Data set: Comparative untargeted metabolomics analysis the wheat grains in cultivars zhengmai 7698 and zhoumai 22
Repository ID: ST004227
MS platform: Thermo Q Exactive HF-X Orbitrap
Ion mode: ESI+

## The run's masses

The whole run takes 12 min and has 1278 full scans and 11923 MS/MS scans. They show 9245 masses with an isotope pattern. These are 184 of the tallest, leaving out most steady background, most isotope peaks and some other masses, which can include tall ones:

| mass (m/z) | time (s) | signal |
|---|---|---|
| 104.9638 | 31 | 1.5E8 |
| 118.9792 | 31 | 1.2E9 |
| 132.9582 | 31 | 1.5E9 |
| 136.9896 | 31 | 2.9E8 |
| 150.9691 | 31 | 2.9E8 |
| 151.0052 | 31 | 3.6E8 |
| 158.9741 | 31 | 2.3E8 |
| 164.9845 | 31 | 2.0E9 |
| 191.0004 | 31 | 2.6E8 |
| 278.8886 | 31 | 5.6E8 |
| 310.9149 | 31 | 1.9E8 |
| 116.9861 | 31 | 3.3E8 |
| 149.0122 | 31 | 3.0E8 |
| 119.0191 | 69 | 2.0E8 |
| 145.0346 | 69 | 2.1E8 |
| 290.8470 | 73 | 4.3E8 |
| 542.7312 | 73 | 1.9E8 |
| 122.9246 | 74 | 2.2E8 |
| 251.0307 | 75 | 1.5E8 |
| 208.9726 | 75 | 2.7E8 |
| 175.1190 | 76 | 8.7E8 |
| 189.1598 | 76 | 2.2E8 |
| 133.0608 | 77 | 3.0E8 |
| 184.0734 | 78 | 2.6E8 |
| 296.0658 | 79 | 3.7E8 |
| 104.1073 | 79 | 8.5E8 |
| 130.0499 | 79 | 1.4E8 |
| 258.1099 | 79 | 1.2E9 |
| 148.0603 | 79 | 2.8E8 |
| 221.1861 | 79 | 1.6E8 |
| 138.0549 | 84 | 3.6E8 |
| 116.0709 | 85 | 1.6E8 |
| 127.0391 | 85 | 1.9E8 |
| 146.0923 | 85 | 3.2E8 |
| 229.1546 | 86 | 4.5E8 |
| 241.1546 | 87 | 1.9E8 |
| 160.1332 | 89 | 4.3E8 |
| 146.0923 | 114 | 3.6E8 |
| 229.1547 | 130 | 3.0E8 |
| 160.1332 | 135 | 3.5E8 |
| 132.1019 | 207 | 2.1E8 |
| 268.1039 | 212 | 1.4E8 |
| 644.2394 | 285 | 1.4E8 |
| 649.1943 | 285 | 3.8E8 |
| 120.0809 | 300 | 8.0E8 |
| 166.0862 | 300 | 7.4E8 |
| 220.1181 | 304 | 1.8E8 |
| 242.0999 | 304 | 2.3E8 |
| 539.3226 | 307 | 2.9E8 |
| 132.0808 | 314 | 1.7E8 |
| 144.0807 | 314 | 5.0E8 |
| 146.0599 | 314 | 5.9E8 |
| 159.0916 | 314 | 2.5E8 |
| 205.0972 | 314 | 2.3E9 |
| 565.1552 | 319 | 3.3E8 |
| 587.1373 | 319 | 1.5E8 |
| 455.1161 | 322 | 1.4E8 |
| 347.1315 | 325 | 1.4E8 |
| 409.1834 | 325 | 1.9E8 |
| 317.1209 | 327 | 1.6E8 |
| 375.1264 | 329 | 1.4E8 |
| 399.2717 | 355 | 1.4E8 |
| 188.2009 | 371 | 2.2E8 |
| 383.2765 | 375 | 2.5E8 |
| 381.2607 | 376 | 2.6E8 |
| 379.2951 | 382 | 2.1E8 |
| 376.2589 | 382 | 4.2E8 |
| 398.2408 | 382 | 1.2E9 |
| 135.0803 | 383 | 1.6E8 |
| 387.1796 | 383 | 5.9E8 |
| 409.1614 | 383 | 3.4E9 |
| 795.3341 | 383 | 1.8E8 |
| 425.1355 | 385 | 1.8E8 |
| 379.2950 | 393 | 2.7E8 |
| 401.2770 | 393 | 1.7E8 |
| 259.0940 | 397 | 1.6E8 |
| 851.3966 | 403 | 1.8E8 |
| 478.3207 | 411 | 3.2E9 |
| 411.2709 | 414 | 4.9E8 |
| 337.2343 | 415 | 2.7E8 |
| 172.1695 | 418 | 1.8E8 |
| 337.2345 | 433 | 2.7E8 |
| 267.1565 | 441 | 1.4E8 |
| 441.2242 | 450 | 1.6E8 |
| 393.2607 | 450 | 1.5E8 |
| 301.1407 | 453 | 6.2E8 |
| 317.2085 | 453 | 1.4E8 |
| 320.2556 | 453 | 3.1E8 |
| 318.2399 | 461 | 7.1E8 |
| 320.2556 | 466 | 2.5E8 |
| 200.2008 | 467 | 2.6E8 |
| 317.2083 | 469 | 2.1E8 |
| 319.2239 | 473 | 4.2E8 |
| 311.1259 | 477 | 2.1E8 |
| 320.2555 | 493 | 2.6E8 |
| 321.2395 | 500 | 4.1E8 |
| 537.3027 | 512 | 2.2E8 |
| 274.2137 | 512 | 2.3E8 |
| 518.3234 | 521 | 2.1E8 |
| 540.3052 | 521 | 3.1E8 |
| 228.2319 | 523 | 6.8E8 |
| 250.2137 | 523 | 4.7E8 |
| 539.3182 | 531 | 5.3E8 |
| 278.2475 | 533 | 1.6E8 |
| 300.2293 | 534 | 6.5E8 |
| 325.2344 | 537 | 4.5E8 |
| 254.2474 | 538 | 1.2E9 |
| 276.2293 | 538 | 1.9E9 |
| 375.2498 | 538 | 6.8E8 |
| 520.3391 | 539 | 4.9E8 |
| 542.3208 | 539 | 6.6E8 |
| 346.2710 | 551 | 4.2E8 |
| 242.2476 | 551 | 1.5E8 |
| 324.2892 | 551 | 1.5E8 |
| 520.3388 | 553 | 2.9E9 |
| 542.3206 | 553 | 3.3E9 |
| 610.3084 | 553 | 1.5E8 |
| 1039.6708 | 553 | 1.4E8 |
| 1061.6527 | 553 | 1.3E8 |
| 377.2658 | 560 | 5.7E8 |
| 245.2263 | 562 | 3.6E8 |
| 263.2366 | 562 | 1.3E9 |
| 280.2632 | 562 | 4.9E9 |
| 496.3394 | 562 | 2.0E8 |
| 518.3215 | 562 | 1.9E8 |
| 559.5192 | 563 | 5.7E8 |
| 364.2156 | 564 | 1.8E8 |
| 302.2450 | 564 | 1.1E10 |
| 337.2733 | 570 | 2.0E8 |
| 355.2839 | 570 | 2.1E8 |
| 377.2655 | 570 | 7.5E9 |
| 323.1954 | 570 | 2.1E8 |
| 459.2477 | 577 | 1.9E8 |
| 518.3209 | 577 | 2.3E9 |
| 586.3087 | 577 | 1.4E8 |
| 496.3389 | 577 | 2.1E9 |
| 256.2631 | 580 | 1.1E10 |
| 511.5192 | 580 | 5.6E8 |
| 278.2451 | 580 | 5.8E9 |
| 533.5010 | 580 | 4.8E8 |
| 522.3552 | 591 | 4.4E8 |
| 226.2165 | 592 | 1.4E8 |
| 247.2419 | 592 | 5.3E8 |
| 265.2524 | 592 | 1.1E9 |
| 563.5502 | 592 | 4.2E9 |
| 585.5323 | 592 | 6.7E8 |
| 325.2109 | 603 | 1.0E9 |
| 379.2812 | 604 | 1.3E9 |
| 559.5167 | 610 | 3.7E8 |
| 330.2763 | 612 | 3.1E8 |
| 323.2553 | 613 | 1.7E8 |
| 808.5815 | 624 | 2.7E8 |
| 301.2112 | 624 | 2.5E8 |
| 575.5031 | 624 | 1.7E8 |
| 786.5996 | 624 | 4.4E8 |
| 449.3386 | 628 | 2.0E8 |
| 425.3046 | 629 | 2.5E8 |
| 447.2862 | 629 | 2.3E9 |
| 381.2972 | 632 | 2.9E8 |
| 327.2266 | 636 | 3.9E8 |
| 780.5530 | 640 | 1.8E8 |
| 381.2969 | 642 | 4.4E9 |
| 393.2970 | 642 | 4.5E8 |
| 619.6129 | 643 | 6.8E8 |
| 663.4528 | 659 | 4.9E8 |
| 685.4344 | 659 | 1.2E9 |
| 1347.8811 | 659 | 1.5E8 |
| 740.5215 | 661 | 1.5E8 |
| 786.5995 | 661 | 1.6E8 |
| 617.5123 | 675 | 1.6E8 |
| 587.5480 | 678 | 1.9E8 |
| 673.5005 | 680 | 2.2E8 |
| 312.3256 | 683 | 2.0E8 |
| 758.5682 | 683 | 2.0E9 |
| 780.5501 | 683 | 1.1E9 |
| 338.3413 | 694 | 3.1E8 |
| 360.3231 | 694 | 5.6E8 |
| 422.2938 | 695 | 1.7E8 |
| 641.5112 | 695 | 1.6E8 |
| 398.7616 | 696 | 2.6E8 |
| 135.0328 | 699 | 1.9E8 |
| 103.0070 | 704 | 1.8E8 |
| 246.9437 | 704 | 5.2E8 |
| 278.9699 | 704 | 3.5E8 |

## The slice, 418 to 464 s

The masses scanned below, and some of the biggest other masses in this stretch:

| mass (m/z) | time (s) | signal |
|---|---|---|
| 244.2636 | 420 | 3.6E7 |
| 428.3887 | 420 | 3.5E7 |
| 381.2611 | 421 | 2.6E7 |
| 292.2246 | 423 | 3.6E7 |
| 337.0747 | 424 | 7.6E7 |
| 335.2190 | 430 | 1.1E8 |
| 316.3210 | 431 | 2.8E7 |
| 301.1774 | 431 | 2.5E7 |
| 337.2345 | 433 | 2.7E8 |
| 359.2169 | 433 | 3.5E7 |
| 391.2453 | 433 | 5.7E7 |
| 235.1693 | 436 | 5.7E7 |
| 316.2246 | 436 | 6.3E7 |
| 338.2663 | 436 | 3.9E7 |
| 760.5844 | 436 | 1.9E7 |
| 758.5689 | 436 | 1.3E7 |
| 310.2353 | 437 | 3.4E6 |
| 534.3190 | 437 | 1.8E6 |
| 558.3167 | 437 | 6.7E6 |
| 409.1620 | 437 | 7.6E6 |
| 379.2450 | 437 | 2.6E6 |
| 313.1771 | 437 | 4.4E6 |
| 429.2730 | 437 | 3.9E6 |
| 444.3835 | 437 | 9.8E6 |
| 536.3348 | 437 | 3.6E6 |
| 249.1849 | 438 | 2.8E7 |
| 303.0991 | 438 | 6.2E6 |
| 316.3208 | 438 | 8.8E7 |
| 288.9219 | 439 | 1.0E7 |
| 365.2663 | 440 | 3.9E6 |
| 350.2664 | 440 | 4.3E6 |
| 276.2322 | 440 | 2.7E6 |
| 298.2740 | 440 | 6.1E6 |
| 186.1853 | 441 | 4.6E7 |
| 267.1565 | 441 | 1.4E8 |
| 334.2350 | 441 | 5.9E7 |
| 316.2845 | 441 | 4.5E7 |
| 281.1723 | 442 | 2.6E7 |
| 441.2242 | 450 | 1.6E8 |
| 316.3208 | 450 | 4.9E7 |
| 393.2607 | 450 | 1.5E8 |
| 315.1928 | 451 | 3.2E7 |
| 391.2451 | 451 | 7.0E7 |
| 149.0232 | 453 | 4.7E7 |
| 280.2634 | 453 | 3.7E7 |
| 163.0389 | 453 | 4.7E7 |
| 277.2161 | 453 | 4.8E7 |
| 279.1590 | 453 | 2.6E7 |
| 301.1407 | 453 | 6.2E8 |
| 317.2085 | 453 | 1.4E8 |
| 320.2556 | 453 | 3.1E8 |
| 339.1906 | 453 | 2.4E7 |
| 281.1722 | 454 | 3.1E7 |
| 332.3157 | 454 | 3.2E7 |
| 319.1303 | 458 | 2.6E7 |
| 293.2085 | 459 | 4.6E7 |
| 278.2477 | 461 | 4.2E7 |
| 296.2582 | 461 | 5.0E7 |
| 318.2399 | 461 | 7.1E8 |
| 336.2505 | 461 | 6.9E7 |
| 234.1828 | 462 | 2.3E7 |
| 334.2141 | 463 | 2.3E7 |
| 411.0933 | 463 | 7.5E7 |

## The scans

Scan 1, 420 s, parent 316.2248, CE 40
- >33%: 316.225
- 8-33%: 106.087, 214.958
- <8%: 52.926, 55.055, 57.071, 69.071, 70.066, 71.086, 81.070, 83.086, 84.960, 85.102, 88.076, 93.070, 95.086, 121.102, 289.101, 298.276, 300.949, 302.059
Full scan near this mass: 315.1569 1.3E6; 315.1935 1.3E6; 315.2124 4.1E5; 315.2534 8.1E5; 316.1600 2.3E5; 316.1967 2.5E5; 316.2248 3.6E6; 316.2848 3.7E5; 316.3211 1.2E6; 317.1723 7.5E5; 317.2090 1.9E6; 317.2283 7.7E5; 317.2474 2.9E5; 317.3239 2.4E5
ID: Composition C18H31NNaO2+; not identified further. This ion alone may not settle the call. (p = 0.97).
Peak formulas, by exact mass: m/z 316.225 precursor; m/z 121.102 C9H13+; m/z 106.087 C4H12NO2+; m/z 95.086 C7H11+; m/z 93.070 C7H9+; m/z 88.076 C4H10NO+; m/z 85.102 C6H13+; m/z 83.086 C6H11+; m/z 81.070 C6H9+; m/z 71.086 C5H11+; m/z 70.066 C4H8N+; m/z 69.071 C5H9+; m/z 57.071 C4H9+; m/z 55.055 C4H7+

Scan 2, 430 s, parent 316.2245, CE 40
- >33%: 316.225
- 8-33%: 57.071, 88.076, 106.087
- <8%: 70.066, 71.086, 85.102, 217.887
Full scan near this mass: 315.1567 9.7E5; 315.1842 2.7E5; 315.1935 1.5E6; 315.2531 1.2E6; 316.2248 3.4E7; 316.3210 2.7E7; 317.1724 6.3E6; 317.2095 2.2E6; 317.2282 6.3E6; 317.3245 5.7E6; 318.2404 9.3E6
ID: Composition C18H31NNaO2+; not identified further. This ion alone may not settle the call. (p = 0.98).
Peak formulas, by exact mass: m/z 316.225 precursor; m/z 106.087 C4H12NO2+; m/z 88.076 C4H10NO+; m/z 85.102 C6H13+; m/z 71.086 C5H11+; m/z 70.066 C4H8N+; m/z 57.071 C4H9+

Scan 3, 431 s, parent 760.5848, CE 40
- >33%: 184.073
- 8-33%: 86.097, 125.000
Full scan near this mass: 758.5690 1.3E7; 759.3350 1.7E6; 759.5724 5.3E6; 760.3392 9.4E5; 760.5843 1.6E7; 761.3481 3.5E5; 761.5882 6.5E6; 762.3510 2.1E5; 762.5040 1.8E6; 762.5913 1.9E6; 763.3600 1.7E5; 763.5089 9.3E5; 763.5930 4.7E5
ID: Fragments are those of a phosphatidylcholine. Mass fits PC 34:1, C42H82NO8P, as [M+H]+.
Peak formulas, by exact mass: m/z 184.073 C5H15NO4P+; m/z 125.000 C2H6O4P+; m/z 86.097 C5H12N+

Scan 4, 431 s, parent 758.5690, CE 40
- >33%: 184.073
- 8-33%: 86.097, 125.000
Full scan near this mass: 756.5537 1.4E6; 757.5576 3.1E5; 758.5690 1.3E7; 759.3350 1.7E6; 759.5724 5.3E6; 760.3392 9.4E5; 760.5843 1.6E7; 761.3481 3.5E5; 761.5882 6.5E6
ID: Fragments are those of a phosphatidylcholine. Mass fits PC 34:2, C42H80NO8P, as [M+H]+.
Peak formulas, by exact mass: m/z 184.073 C5H15NO4P+; m/z 125.000 C2H6O4P+; m/z 86.097 C5H12N+

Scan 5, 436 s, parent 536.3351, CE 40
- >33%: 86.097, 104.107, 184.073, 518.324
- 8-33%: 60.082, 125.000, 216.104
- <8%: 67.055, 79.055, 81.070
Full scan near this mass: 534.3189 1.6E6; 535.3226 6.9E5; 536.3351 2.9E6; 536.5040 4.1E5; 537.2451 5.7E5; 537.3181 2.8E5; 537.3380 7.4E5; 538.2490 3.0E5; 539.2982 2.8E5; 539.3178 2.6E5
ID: Tentatively the lipid LPC 18:2;O (C26H50NO8P, [M+H]+). (p = 0.93).
Peak formulas, by exact mass: m/z 518.324 C26H49NO7P+ (loss of H2O); m/z 184.073 C5H15NO4P+; m/z 125.000 C2H6O4P+; m/z 104.107 C5H14NO+; m/z 86.097 C5H12N+; m/z 81.070 C6H9+; m/z 79.055 C6H7+; m/z 67.055 C5H7+; m/z 60.082 C3H10N+

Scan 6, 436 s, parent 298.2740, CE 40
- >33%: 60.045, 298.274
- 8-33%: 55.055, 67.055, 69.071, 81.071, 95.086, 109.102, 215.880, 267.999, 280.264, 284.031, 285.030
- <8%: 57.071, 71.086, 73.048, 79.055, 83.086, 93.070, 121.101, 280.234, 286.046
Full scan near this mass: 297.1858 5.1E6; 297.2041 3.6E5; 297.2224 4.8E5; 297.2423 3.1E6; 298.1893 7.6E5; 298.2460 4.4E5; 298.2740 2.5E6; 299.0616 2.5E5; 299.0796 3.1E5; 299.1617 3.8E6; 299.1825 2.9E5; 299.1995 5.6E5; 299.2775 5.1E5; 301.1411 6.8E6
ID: Composition C18H36NO2+; not identified further. (p = 0.99).
Peak formulas, by exact mass: m/z 298.274 precursor; m/z 280.264 C18H34NO+ (loss of H2O); m/z 121.101 C9H13+; m/z 109.102 C8H13+; m/z 95.086 C7H11+; m/z 93.070 C7H9+; m/z 83.086 C6H11+; m/z 81.071 C6H9+; m/z 79.055 C6H7+; m/z 71.086 C5H11+; m/z 69.071 C5H9+; m/z 67.055 C5H7+; m/z 60.045 C2H6NO+; m/z 57.071 C4H9+; m/z 55.055 C4H7+

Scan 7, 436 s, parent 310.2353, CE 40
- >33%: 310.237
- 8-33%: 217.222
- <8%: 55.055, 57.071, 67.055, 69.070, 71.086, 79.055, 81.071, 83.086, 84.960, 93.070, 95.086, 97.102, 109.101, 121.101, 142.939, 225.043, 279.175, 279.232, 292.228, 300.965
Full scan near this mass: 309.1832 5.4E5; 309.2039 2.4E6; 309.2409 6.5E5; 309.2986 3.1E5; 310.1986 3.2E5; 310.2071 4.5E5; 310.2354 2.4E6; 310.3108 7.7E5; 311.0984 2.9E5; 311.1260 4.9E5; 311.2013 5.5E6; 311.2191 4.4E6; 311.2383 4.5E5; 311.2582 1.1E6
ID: Small ions: 109.101 C8H13+, 97.102 C7H13+, 95.086 C7H11+, 93.070 C7H9+, 83.086 C6H11+, 81.071 C6H9+, 79.055 C6H7+, 71.086 C5H11+, 69.070 C5H9+, 67.055 C5H7+, 57.071 C4H9+, 55.055 C4H7+.

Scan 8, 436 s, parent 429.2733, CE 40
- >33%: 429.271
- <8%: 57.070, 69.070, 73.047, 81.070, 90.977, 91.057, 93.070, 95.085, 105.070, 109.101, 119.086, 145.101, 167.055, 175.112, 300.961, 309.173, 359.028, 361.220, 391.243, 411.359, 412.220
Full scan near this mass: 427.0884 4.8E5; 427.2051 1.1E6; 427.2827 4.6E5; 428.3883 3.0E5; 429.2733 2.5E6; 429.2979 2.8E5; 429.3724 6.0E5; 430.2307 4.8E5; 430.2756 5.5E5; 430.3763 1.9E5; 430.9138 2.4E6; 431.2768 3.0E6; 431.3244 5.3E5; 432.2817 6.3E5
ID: Small ions: 119.086 C9H11+, 109.101 C8H13+, 105.070 C8H9+, 95.085 C7H11+, 93.070 C7H9+, 81.070 C6H9+, 69.070 C5H9+, 57.070 C4H9+.

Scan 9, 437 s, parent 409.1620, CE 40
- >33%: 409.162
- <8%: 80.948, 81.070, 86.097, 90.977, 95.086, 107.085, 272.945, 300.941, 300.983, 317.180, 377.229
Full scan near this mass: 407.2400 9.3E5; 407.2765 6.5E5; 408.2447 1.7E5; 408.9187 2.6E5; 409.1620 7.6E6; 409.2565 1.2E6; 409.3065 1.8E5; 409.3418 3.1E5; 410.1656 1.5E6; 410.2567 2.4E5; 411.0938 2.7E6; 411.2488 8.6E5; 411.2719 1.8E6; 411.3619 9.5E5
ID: Small ions: 107.085 C8H11+, 95.086 C7H11+, 86.097 C5H12N+, 81.070 C6H9+.

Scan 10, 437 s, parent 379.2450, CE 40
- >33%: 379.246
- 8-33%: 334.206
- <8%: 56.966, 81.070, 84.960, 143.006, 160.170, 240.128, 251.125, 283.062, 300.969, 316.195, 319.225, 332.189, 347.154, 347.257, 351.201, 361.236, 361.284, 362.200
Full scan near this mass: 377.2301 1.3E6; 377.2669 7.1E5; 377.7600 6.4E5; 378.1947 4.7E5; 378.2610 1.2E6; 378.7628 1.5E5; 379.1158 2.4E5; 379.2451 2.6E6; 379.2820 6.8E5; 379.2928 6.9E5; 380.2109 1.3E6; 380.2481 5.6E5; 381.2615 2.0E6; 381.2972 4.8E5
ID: Ion formula probably C20H36NaO5+.

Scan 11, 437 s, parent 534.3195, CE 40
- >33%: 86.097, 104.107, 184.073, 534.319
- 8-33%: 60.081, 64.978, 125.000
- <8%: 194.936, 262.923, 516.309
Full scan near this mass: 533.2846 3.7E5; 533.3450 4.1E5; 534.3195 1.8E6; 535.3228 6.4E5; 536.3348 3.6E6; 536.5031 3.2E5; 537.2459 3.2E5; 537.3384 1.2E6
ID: Probably PC 18:2, C26H48NO8P, as [M+H]+. (p = 0.70).
Peak formulas, by exact mass: m/z 534.319 precursor; m/z 516.309 C26H47NO7P+ (loss of H2O); m/z 184.073 C5H15NO4P+; m/z 125.000 C2H6O4P+; m/z 104.107 C5H14NO+; m/z 86.097 C5H12N+; m/z 60.081 C3H10N+

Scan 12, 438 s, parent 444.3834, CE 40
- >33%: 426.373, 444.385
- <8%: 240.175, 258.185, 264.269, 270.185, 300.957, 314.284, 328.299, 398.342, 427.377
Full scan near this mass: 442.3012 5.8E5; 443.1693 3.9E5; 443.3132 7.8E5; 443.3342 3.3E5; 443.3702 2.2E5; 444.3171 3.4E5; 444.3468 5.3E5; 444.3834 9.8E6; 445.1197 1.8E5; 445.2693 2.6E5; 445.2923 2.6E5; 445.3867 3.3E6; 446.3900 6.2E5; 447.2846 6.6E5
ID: Ion formula probably C29H50NO2+. (p = 0.81).
Peak formulas, by exact mass: m/z 444.385 precursor; m/z 426.373 C29H48NO+ (loss of H2O); m/z 398.342 C27H44NO+ (loss of C2H6O); m/z 328.299 C23H38N+; m/z 314.284 C22H36N+; m/z 264.269 C18H34N+; m/z 258.185 C17H24NO+; m/z 240.175 C17H22N+

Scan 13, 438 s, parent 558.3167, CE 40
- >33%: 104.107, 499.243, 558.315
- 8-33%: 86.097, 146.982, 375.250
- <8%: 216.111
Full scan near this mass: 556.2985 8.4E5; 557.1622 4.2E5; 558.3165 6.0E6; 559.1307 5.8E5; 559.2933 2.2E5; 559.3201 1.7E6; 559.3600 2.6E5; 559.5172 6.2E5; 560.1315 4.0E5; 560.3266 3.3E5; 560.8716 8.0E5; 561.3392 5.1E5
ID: Comes out with scan 5, and the two masses fit one molecule, C26H50NO8P, as [M+H]+ there and [M+Na]+ here. The ion is then C26H50NNaO8P+.
Peak formulas, by exact mass: m/z 558.315 precursor; m/z 499.243 C23H41NaO8P+ (loss of C3H9N); m/z 375.250 C21H36NaO4+; m/z 146.982 C2H5NaO4P+; m/z 104.107 C5H14NO+; m/z 86.097 C5H12N+

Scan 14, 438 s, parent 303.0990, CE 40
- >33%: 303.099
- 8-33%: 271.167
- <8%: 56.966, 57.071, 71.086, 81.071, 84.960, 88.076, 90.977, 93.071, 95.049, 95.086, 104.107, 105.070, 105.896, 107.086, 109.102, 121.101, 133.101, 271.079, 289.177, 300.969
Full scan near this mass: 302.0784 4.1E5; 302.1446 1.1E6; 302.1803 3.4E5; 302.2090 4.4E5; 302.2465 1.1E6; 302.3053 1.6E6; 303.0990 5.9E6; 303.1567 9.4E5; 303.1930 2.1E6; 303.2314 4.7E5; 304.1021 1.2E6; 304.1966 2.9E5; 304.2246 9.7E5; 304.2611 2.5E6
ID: Small ions: 133.101 C10H13+, 105.070 C8H9+, 95.049 C6H7O+, 93.071 C7H9+, 88.076 C4H10NO+, 81.071 C6H9+, 71.086 C5H11+.

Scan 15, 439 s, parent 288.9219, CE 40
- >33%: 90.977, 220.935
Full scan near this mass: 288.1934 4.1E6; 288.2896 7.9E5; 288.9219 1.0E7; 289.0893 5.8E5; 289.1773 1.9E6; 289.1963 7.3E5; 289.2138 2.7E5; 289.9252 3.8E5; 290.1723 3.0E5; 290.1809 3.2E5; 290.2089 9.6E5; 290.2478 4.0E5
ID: Reads as inorganic or metal-containing ion. (p = 0.80)

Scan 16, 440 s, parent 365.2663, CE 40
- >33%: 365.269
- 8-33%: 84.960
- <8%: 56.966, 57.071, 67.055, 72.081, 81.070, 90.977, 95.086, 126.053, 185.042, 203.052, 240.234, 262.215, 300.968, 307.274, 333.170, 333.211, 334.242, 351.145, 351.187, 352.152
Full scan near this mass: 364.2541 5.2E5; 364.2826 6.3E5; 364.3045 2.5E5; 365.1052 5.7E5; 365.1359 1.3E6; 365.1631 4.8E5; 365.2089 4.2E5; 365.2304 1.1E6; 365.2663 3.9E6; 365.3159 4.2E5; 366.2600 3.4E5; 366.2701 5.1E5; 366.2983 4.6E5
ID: Ion formula probably C20H38NaO4+. The call may need more than this one scan. The spectrum may be mixed.

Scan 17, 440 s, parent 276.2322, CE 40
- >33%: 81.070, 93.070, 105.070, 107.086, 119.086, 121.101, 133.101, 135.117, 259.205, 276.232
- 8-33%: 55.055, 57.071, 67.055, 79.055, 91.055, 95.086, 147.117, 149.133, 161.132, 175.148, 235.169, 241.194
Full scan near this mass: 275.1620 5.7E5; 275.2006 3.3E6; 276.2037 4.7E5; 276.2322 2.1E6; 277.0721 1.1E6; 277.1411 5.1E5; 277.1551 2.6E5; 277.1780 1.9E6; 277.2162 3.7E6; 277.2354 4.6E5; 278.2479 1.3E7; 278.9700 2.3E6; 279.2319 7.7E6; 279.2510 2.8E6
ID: Composition C18H30NO+; not identified further. (p = 0.97).
Peak formulas, by exact mass: m/z 276.232 precursor; m/z 259.205 C18H27O+ (loss of NH3); m/z 175.148 C13H19+; m/z 161.132 C12H17+; m/z 149.133 C11H17+; m/z 147.117 C11H15+; m/z 135.117 C10H15+; m/z 133.101 C10H13+; m/z 121.101 C9H13+; m/z 119.086 C9H11+; m/z 107.086 C8H11+; m/z 105.070 C8H9+; m/z 95.086 C7H11+; m/z 93.070 C7H9+; m/z 91.055 C7H7+; m/z 81.070 C6H9+; m/z 79.055 C6H7+; m/z 67.055 C5H7+; m/z 57.071 C4H9+; m/z 55.055 C4H7+

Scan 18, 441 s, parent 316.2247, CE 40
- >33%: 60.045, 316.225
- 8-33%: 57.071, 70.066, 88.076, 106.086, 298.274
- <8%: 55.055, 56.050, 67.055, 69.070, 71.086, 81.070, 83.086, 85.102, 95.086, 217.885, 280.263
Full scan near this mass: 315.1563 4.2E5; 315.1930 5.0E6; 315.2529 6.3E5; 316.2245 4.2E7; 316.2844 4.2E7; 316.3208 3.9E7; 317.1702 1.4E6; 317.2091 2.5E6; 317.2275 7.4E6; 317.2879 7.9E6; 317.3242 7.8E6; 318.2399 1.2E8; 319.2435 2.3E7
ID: Composition C18H31NNaO2+; not identified further. This ion alone may not settle the call. (p = 0.98).
Peak formulas, by exact mass: m/z 316.225 precursor; m/z 106.086 C4H12NO2+; m/z 95.086 C7H11+; m/z 88.076 C4H10NO+; m/z 85.102 C6H13+; m/z 83.086 C6H11+; m/z 81.070 C6H9+; m/z 71.086 C5H11+; m/z 70.066 C4H8N+; m/z 69.070 C5H9+; m/z 67.055 C5H7+; m/z 60.045 C2H6NO+; m/z 57.071 C4H9+; m/z 56.050 C3H6N+; m/z 55.055 C4H7+

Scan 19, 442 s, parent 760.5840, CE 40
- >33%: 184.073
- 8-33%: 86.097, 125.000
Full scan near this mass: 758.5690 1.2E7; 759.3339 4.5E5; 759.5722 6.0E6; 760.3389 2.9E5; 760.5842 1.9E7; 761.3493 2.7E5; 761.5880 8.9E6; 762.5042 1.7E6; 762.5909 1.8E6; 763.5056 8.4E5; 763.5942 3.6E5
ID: phosphatidylcholine; PC 34:1; C42H82NO8P; [M+H]+.
Peak formulas, by exact mass: m/z 184.073 C5H15NO4P+; m/z 125.000 C2H6O4P+; m/z 86.097 C5H12N+

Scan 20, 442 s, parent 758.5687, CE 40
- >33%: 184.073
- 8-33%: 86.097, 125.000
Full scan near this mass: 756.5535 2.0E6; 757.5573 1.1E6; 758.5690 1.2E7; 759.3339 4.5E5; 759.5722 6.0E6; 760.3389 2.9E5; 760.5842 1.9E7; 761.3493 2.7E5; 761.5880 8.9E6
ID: Level 3: PC 34:2 | C42H80NO8P | [M+H]+.
Peak formulas, by exact mass: m/z 184.073 C5H15NO4P+; m/z 125.000 C2H6O4P+; m/z 86.097 C5H12N+

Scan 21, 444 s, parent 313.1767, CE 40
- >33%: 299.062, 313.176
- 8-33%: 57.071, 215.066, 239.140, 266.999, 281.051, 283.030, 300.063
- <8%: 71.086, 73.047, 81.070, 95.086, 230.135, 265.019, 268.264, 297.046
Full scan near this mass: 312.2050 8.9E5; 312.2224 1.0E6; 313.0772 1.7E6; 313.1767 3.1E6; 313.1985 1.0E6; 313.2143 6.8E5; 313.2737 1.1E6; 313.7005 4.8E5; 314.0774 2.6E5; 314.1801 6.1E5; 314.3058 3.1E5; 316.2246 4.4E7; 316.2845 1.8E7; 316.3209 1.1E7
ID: Small ions: 95.086 C7H11+, 81.070 C6H9+, 71.086 C5H11+, 57.071 C4H9+. The spectrum may be mixed.

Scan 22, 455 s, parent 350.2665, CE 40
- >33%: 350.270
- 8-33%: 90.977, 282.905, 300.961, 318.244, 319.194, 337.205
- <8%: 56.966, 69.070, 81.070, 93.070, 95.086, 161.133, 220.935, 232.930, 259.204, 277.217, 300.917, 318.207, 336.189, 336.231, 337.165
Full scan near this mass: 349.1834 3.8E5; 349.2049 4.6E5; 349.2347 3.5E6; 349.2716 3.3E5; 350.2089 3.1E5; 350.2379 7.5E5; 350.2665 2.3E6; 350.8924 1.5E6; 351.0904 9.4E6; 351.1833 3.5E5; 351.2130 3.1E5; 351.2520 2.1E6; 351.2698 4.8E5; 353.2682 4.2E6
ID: Small ions: 95.086 C7H11+, 93.070 C7H9+, 81.070 C6H9+, 69.070 C5H9+. The spectrum may be mixed.

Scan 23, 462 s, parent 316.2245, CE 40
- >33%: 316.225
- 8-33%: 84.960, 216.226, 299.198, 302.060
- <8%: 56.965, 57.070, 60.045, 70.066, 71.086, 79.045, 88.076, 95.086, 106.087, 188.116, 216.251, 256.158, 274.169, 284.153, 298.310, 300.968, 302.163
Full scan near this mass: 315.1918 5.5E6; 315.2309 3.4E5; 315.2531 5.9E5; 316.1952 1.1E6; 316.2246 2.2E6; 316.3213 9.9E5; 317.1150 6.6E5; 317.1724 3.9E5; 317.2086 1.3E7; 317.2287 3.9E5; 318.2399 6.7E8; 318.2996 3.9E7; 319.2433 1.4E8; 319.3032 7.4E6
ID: Neutral losses: NH3 to 299.198. Small ions: 106.087 C4H12NO2+, 95.086 C7H11+, 88.076 C4H10NO+, 71.086 C5H11+, 70.066 C4H8N+, 60.045 C2H6NO+, 57.070 C4H9+.

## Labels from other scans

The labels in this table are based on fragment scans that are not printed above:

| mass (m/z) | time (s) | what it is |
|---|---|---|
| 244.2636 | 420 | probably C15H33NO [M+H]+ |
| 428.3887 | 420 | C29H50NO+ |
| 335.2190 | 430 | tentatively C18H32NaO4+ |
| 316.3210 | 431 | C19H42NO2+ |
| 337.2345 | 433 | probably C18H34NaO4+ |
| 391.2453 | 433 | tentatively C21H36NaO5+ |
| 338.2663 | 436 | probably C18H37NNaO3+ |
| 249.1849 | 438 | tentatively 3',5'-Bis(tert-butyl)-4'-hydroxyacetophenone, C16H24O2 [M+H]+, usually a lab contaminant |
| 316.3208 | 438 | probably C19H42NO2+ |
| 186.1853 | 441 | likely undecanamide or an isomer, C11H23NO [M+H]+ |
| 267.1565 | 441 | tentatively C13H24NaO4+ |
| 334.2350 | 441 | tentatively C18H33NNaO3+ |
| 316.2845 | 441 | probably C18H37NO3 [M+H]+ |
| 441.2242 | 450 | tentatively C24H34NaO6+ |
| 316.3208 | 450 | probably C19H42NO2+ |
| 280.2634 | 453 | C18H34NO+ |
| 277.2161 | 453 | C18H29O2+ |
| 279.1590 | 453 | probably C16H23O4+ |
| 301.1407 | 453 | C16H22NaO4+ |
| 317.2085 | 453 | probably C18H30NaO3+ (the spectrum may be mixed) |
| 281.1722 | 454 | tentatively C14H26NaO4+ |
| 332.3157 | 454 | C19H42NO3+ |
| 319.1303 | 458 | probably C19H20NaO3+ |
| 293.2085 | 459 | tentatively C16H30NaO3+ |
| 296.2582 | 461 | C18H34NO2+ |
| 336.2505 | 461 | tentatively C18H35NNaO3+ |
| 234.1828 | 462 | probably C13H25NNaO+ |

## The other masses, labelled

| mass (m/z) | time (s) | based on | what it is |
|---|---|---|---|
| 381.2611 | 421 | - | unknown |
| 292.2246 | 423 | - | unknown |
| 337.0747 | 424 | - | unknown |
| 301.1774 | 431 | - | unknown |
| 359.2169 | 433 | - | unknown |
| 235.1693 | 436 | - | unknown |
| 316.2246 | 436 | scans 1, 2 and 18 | probably C18H31NNaO2+ |
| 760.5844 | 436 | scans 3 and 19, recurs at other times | PC 34:1, C42H82NO8P [M+H]+ (perhaps background, or a peak's tail) |
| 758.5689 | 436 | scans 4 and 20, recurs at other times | PC 34:2, C42H80NO8P [M+H]+ (perhaps background, or a peak's tail) |
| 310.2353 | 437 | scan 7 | unknown |
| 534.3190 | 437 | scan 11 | likely PC 18:2, C26H48NO8P [M+H]+ |
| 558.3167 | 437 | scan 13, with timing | probably [M+Na]+ of the molecule that gives 536.3348 (tentatively LPC 18:2;O) |
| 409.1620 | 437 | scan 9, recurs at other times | unknown (perhaps background, or a peak's tail) |
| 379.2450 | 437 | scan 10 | tentatively C20H36NaO5+ |
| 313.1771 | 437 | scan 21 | unknown |
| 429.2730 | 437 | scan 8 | unknown |
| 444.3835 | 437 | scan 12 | tentatively C29H50NO2+ |
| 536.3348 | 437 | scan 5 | tentatively LPC 18:2;O, C26H50NO8P [M+H]+ |
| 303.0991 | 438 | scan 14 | unknown |
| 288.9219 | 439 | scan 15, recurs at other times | probably an inorganic or metal-containing ion (perhaps background, or a peak's tail) |
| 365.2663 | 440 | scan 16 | tentatively C20H38NaO4+ (the spectrum may be mixed) |
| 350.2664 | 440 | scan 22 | unknown |
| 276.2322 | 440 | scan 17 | C18H30NO+ |
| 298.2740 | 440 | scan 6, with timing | probably [M+H-H2O]+ of the molecule that gives 316.2845 (C18H37NO3) |
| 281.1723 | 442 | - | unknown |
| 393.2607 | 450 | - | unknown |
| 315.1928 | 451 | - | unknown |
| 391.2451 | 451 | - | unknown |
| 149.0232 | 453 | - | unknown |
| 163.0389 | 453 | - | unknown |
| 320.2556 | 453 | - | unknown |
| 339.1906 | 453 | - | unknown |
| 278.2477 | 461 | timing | probably [M+H-H2O]+ of the molecule that gives 296.2582 (C18H33NO2) |
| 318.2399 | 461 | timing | probably [M+Na]+ of the molecule that gives 296.2582 (C18H33NO2) |
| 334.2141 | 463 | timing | probably [M+K]+ of the molecule that gives 296.2582 (C18H33NO2) |
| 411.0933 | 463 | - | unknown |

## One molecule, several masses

- At 437 s, 2 masses probably come from one molecule, tentatively LPC 18:2;O (C26H50NO8P): 536.3348 [M+H]+ and 558.3167 [M+Na]+.
- At 441 s, 2 masses probably come from one molecule, C18H37NO3: 316.2845 [M+H]+ and 298.2740 [M+H-H2O]+.
- At 461 s, 4 masses probably come from one molecule, C18H33NO2: 296.2582 [M+H]+, 318.2399 [M+Na]+, 334.2141 [M+K]+ and 278.2477 [M+H-H2O]+.